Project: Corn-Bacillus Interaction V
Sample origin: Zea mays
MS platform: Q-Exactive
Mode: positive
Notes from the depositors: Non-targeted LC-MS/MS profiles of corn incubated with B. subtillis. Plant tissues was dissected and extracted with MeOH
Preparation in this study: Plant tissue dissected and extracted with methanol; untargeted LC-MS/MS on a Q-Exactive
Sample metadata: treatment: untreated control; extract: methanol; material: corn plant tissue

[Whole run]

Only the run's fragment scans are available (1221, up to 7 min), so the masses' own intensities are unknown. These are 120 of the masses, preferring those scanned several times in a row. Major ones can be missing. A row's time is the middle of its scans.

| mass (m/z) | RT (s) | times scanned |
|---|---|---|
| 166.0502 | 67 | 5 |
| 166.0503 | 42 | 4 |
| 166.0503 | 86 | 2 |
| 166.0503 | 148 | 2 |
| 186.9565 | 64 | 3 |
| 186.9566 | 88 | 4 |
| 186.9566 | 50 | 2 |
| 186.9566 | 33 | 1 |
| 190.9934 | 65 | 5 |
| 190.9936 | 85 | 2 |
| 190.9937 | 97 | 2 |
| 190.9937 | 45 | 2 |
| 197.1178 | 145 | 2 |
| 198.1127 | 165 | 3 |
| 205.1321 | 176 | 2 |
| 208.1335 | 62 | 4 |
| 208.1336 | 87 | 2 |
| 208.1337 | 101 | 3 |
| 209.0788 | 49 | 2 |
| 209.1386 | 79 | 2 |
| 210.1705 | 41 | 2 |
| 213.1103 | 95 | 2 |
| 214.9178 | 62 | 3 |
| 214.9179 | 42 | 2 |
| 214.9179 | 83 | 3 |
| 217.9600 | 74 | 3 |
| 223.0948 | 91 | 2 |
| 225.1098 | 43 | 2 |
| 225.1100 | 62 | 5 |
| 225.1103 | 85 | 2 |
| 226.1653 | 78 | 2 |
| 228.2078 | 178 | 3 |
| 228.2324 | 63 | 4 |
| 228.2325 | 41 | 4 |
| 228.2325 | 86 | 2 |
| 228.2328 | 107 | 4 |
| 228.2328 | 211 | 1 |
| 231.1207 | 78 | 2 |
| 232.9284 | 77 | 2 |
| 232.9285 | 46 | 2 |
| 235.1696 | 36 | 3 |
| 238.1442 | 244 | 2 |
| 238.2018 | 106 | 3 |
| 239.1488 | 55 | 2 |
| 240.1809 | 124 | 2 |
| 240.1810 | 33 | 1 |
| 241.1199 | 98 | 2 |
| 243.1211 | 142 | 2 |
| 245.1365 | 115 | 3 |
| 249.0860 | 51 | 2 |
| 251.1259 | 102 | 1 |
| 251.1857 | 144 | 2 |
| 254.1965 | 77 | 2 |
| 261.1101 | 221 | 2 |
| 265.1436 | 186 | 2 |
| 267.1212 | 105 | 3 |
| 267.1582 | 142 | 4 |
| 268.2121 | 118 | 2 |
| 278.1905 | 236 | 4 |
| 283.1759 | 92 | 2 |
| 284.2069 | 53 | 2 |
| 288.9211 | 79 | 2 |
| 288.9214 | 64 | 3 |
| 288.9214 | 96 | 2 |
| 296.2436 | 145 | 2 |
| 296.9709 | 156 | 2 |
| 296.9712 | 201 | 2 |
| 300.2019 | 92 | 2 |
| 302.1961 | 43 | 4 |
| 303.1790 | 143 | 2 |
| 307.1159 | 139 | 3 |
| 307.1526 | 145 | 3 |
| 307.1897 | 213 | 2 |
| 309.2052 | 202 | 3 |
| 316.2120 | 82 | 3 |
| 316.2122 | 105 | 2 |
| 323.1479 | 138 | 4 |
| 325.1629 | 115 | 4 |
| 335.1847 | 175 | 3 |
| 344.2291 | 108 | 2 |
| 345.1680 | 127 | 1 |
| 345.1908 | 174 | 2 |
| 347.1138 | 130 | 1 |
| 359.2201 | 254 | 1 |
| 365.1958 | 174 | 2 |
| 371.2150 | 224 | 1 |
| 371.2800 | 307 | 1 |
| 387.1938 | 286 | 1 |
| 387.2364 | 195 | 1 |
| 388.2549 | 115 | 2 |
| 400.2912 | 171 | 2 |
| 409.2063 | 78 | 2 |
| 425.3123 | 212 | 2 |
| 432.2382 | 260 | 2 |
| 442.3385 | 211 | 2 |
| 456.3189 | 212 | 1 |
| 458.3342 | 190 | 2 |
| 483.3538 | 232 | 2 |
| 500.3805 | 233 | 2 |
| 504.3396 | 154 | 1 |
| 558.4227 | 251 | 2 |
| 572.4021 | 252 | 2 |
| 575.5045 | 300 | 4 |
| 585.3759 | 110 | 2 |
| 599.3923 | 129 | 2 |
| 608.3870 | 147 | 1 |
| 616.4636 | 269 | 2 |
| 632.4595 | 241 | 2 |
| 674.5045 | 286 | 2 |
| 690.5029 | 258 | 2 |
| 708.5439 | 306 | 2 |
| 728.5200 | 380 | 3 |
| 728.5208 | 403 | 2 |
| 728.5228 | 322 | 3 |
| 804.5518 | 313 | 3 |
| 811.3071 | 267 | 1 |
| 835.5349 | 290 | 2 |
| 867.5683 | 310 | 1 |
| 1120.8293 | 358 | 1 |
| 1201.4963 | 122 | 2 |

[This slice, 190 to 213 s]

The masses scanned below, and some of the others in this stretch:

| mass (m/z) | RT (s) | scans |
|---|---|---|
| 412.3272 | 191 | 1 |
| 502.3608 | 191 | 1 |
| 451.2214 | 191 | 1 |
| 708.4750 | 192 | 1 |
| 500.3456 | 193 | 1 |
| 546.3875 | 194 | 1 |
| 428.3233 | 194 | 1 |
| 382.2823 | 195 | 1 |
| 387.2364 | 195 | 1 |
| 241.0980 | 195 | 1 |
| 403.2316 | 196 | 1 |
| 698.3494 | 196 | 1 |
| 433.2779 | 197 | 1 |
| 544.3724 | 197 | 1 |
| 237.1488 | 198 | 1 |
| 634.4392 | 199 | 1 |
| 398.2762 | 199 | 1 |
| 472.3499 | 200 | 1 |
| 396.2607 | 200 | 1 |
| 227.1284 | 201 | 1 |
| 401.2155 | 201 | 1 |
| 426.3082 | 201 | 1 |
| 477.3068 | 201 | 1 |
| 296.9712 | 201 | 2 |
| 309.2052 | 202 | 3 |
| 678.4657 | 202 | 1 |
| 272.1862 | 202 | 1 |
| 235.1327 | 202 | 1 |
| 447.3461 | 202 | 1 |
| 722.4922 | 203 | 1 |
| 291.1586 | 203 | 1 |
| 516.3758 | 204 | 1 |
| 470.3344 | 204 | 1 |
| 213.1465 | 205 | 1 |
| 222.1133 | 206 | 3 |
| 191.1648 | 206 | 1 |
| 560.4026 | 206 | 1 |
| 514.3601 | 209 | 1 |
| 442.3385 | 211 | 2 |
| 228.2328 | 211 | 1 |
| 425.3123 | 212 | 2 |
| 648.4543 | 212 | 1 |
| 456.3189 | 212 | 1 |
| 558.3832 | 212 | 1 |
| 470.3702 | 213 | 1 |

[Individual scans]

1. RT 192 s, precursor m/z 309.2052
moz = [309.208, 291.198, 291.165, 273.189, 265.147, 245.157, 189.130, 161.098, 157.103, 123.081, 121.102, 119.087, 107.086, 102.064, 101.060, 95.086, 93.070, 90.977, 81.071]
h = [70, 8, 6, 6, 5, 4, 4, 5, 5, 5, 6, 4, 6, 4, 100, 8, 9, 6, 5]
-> Ion formula probably C18H29O4+. This scan alone may not settle the call.

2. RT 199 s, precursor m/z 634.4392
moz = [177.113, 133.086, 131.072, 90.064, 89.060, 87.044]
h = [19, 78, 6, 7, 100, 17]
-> Peaks explained: 177.113 C8H17O4+, 133.086 C6H13O3+, 89.060 C4H9O2+, 87.044 C4H7O2+. Ion formula probably C29H64NO13+.
Candidates for C29H60O13 [M+NH4]+, with the chance of each: 13% CC(CO)OCC(C)OCC(C)OCC(C)OCC(C)OCCOCCOCCOCCOCCOCCOCCO (in silico); 4% CCC(C)COCCOCCOCCOCCOCCOCCOCCOCCOCCOCCOCCOCCO; 83% something else

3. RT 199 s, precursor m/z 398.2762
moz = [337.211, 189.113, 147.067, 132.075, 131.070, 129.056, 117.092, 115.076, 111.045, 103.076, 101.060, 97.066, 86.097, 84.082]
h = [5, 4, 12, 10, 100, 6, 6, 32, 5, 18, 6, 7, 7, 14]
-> Ion C18H40NO8+, likely [M+NH4]+ of C18H36O8; structure open. Likely class: Organooxygen compounds. This scan alone may not settle the call.
Candidates for C18H36O8 [M+NH4]+, with the chance of each: 13% CC(O)COC(C)COC(C)COC(C)COC(C)COC(C)C(=O)O (in silico); 4% CC(O)COC(C)COC(C)COC(C)C(=O)OC(C)COC(C)CO; 83% something else

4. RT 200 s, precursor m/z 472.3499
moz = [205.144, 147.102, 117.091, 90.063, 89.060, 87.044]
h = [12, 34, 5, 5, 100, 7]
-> Assigned product ions: 205.144 C10H21O4+, 147.102 C7H15O3+, 89.060 C4H9O2+. Ion C22H50NO9+, likely [M+NH4]+ of C22H46O9; structure open. Likely class: Organooxygen compounds.
Candidates for C22H46O9 [M+NH4]+, with the chance of each: 14% CC(CO)OCC(C)OCC(C)OCC(C)OCC(C)OCC(C)OCCOCCO (in silico); 86% something else

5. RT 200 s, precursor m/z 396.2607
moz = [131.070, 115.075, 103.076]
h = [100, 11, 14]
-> Fragments: 131.070 C6H11O3+, 115.075 C6H11O2+, 103.076 C5H11O2+. Ion formula probably C18H38NO8+.

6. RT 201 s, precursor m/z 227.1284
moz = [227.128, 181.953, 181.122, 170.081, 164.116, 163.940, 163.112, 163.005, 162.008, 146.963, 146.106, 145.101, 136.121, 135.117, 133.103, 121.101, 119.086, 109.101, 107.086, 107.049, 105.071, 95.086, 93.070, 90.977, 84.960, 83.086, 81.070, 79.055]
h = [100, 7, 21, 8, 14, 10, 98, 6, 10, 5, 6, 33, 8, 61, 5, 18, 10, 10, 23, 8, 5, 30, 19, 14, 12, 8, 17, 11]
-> Peaks explained: 181.122 C11H17O2+, 163.112 C11H15O+, 145.101 C11H13+, 135.117 C10H15+, 107.086 C8H11+, 95.086 C7H11+. Ion C12H19O4+, likely [M+H]+ of C12H18O4; structure open.

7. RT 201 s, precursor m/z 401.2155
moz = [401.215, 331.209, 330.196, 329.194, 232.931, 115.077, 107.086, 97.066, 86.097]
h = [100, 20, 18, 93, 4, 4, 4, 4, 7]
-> Assigned ions: 115.077 C6H11O2+, 107.086 C8H11+, 97.066 C6H9O+. Ion formula probably C18H34NaO8+.

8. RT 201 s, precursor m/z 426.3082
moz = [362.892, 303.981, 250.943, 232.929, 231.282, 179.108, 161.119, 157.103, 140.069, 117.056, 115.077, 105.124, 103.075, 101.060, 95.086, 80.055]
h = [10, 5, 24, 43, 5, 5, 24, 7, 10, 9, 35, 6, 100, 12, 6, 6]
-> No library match. No formula scored well. Fragments with one fitting formula: 115.077 C6H11O2+, 95.086 C7H11+.

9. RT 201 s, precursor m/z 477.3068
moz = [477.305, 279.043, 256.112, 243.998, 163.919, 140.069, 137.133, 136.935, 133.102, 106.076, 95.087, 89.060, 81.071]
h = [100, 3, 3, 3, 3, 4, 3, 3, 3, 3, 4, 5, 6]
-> Comes out with scan 4, and together they fit one molecule, C22H46O9, as [M+NH4]+ there and [M+Na]+ here. The ion is then C22H46NaO9+.

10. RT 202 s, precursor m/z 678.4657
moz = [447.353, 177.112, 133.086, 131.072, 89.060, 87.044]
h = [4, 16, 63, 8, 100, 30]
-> Ion C31H68NO14+, likely [M+NH4]+ of C31H64O14; structure open. Likely class: Organooxygen compounds. This scan alone may not settle the call.

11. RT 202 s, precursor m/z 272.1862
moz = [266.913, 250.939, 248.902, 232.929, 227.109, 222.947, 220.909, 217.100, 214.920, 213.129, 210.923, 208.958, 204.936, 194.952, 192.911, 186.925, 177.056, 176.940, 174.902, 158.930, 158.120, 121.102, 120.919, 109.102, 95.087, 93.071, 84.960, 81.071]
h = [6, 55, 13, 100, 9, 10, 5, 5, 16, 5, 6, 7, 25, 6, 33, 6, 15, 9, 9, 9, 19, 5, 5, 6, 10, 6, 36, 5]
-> Likely inorganic or metal-containing ion.

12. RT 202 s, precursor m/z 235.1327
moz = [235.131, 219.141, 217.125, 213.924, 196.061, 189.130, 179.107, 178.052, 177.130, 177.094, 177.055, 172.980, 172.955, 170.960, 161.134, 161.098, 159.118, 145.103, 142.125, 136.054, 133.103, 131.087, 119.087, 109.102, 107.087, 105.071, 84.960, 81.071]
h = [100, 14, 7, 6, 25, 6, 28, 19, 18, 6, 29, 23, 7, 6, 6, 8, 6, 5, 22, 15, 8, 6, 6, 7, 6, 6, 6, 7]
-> The ion is C14H19O3+. This scan alone may not settle the call.

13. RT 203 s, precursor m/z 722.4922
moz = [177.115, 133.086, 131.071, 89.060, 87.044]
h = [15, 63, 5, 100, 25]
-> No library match. No formula scored well. Fragments with one fitting formula: 89.060 C4H9O2+, 87.044 C4H7O2+. Commonly read as 89.060 (polyethylene glycol unit), though other structures fit.

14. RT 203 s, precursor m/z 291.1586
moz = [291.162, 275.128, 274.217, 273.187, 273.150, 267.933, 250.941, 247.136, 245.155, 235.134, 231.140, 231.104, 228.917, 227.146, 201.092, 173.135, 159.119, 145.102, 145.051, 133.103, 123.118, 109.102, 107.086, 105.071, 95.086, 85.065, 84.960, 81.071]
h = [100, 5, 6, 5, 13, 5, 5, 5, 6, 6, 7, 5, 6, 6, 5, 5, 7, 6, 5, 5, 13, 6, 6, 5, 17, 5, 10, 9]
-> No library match. No formula scored well. Losses from the precursor: H2O to 273.150, CH2O2 to 245.155, C6H10O4 to 145.102. Fragments with one fitting formula: 145.102 C11H13+, 123.118 C9H15+, 109.102 C8H13+, 95.086 C7H11+, 81.071 C6H9+.

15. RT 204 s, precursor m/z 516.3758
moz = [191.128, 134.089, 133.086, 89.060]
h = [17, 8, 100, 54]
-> Fragments: 191.128 C9H19O4+, 133.086 C6H13O3+, 89.060 C4H9O2+. Ion formula probably C24H54NO10+. Likely class: Organooxygen compounds.
Candidates for C24H50O10 [M+NH4]+, with the chance of each: 15% CC(CO)OCC(C)OCC(C)OCC(C)OCC(C)OCC(C)OCCOCCOCCO (in silico); 85% something else

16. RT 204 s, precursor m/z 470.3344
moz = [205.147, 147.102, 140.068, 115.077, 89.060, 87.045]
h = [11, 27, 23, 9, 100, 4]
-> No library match. No formula scored well. Fragments with one fitting formula: 115.077 C6H11O2+, 89.060 C4H9O2+. Commonly read as 89.060 (polyethylene glycol unit), though other structures fit.

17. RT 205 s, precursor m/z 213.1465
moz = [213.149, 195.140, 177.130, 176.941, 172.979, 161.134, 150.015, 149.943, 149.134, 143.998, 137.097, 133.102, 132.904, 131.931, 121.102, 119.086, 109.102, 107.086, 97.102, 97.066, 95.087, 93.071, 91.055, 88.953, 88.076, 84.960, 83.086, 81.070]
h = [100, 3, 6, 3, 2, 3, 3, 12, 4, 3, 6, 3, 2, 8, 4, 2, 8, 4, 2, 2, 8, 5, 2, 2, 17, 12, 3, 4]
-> Assigned product ions: 137.097 C9H13O+, 109.102 C8H13+, 95.087 C7H11+. Ion formula probably C12H21O3+.

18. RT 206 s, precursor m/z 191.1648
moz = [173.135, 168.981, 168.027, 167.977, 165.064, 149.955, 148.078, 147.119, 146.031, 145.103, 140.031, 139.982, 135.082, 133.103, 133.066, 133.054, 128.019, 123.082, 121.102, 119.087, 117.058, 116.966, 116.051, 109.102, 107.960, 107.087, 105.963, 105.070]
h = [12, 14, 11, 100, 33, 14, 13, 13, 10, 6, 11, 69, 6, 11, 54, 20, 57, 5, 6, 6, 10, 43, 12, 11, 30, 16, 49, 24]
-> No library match. No formula scored well.

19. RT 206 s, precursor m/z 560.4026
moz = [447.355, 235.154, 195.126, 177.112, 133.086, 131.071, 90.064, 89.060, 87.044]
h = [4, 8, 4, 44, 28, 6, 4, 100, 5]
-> Fragment formulas: 177.112 C8H17O4+, 89.060 C4H9O2+. Ion C26H58NO11+, likely [M+NH4]+ of C26H54O11; structure open. Likely class: Organooxygen compounds.
Candidates for C26H54O11 [M+NH4]+, with the chance of each: 12% CC(CO)OCC(C)OCC(C)OCC(C)OCC(C)OCC(C)OCCOCCOCCOCCO (in silico); 4% CC(O)COC(C)COC(C)COC(C)COC(C)COC(C)COCCOCCOCCOCCO (in silico); 84% something else

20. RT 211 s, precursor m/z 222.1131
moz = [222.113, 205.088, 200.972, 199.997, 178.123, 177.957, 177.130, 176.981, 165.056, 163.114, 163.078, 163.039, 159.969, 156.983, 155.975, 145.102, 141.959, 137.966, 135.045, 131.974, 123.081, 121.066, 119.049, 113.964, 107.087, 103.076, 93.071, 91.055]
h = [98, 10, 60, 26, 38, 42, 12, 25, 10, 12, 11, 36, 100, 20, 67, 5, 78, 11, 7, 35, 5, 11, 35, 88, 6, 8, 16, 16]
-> Ion formula probably C12H16NO3+. This scan alone may not settle the call. Some main peaks are unassigned, so the spectrum may be mixed.

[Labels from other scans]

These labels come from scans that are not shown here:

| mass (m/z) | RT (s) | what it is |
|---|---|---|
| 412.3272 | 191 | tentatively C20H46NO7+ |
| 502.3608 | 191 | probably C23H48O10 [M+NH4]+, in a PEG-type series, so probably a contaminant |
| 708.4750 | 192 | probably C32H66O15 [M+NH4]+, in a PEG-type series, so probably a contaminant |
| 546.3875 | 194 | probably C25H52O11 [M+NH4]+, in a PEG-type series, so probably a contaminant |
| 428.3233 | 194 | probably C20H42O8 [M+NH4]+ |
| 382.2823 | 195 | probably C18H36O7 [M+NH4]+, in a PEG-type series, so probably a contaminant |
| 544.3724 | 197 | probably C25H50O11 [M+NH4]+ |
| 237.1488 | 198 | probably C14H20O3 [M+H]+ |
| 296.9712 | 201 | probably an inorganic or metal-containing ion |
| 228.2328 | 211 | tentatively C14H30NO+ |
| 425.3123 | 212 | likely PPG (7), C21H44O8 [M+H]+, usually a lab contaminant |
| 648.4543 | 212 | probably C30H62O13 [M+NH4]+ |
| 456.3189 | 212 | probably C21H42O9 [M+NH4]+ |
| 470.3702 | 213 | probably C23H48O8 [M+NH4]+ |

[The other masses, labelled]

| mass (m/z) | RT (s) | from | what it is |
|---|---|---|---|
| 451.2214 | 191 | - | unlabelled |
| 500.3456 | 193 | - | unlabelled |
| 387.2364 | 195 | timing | probably [M+Na]+ of the molecule that gives 382.2823 (C18H36O7), in a PEG-type series, so probably a contaminant |
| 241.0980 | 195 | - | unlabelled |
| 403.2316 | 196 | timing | probably [M+Na]+ of the molecule that gives 398.2762 (C18H36O8) |
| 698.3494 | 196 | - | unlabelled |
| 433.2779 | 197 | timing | probably [M+Na]+ of the molecule that gives 428.3233 (C20H42O8) |
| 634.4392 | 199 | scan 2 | tentatively C29H64NO13+, in a PEG-type series, so probably a contaminant |
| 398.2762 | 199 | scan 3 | probably C18H36O8 [M+NH4]+ |
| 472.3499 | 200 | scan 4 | probably C22H46O9 [M+NH4]+ |
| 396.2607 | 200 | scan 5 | tentatively C18H38NO8+ |
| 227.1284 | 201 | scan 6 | probably C12H18O4 [M+H]+ |
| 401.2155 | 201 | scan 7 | tentatively C18H34NaO8+ |
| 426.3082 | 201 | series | probably a PEG-type polymer or detergent, one of a series with steps of C2H4O |
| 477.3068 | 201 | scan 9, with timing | probably [M+Na]+ of the molecule that gives 472.3499 (C22H46O9) |
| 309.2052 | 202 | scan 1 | tentatively C18H29O4+ |
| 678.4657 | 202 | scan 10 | probably C31H64O14 [M+NH4]+, in a PEG-type series, so probably a contaminant |
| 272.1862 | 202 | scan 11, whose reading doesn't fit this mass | unlabelled |
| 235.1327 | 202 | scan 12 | probably C14H19O3+ |
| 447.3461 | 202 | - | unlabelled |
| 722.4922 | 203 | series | probably a PEG-type polymer or detergent, one of a series with steps of C2H4O |
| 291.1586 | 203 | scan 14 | unlabelled |
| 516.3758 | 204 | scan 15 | tentatively C24H54NO10+ |
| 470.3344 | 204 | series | probably a PEG-type polymer or detergent, one of a series with steps of C2H4O |
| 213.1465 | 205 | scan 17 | tentatively C12H21O3+ |
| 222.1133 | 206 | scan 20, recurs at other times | tentatively C12H16NO3+ (the spectrum may be mixed) (perhaps background, or a peak's tail) |
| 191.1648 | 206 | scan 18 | unlabelled |
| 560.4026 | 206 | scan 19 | probably C26H54O11 [M+NH4]+ |
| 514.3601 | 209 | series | probably a PEG-type polymer or detergent, one of a series with steps of C2H4O |
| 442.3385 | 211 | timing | probably [M+NH4]+ of the molecule that gives 425.3123 (likely PPG (7)), usually a lab contaminant |
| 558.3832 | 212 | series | probably a PEG-type polymer or detergent, one of a series with steps of C2H4O |

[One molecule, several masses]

- At 194 s, 2 masses probably come from one molecule, C20H42O8: 428.3233 [M+NH4]+ and 433.2779 [M+Na]+.
- At 195 s, 2 masses probably come from one molecule, C18H36O7, in a PEG-type series, so probably a contaminant: 382.2823 [M+NH4]+ and 387.2364 [M+Na]+.
- At 199 s, 2 masses probably come from one molecule, C18H36O8: 398.2762 [M+NH4]+ and 403.2316 [M+Na]+.
- At 200 s, 2 masses probably come from one molecule, C22H46O9: 472.3499 [M+NH4]+ and 477.3068 [M+Na]+.
- At 212 s, 2 masses probably come from one molecule, likely PPG (7) (C21H44O8), usually a lab contaminant: 425.3123 [M+H]+ and 442.3385 [M+NH4]+.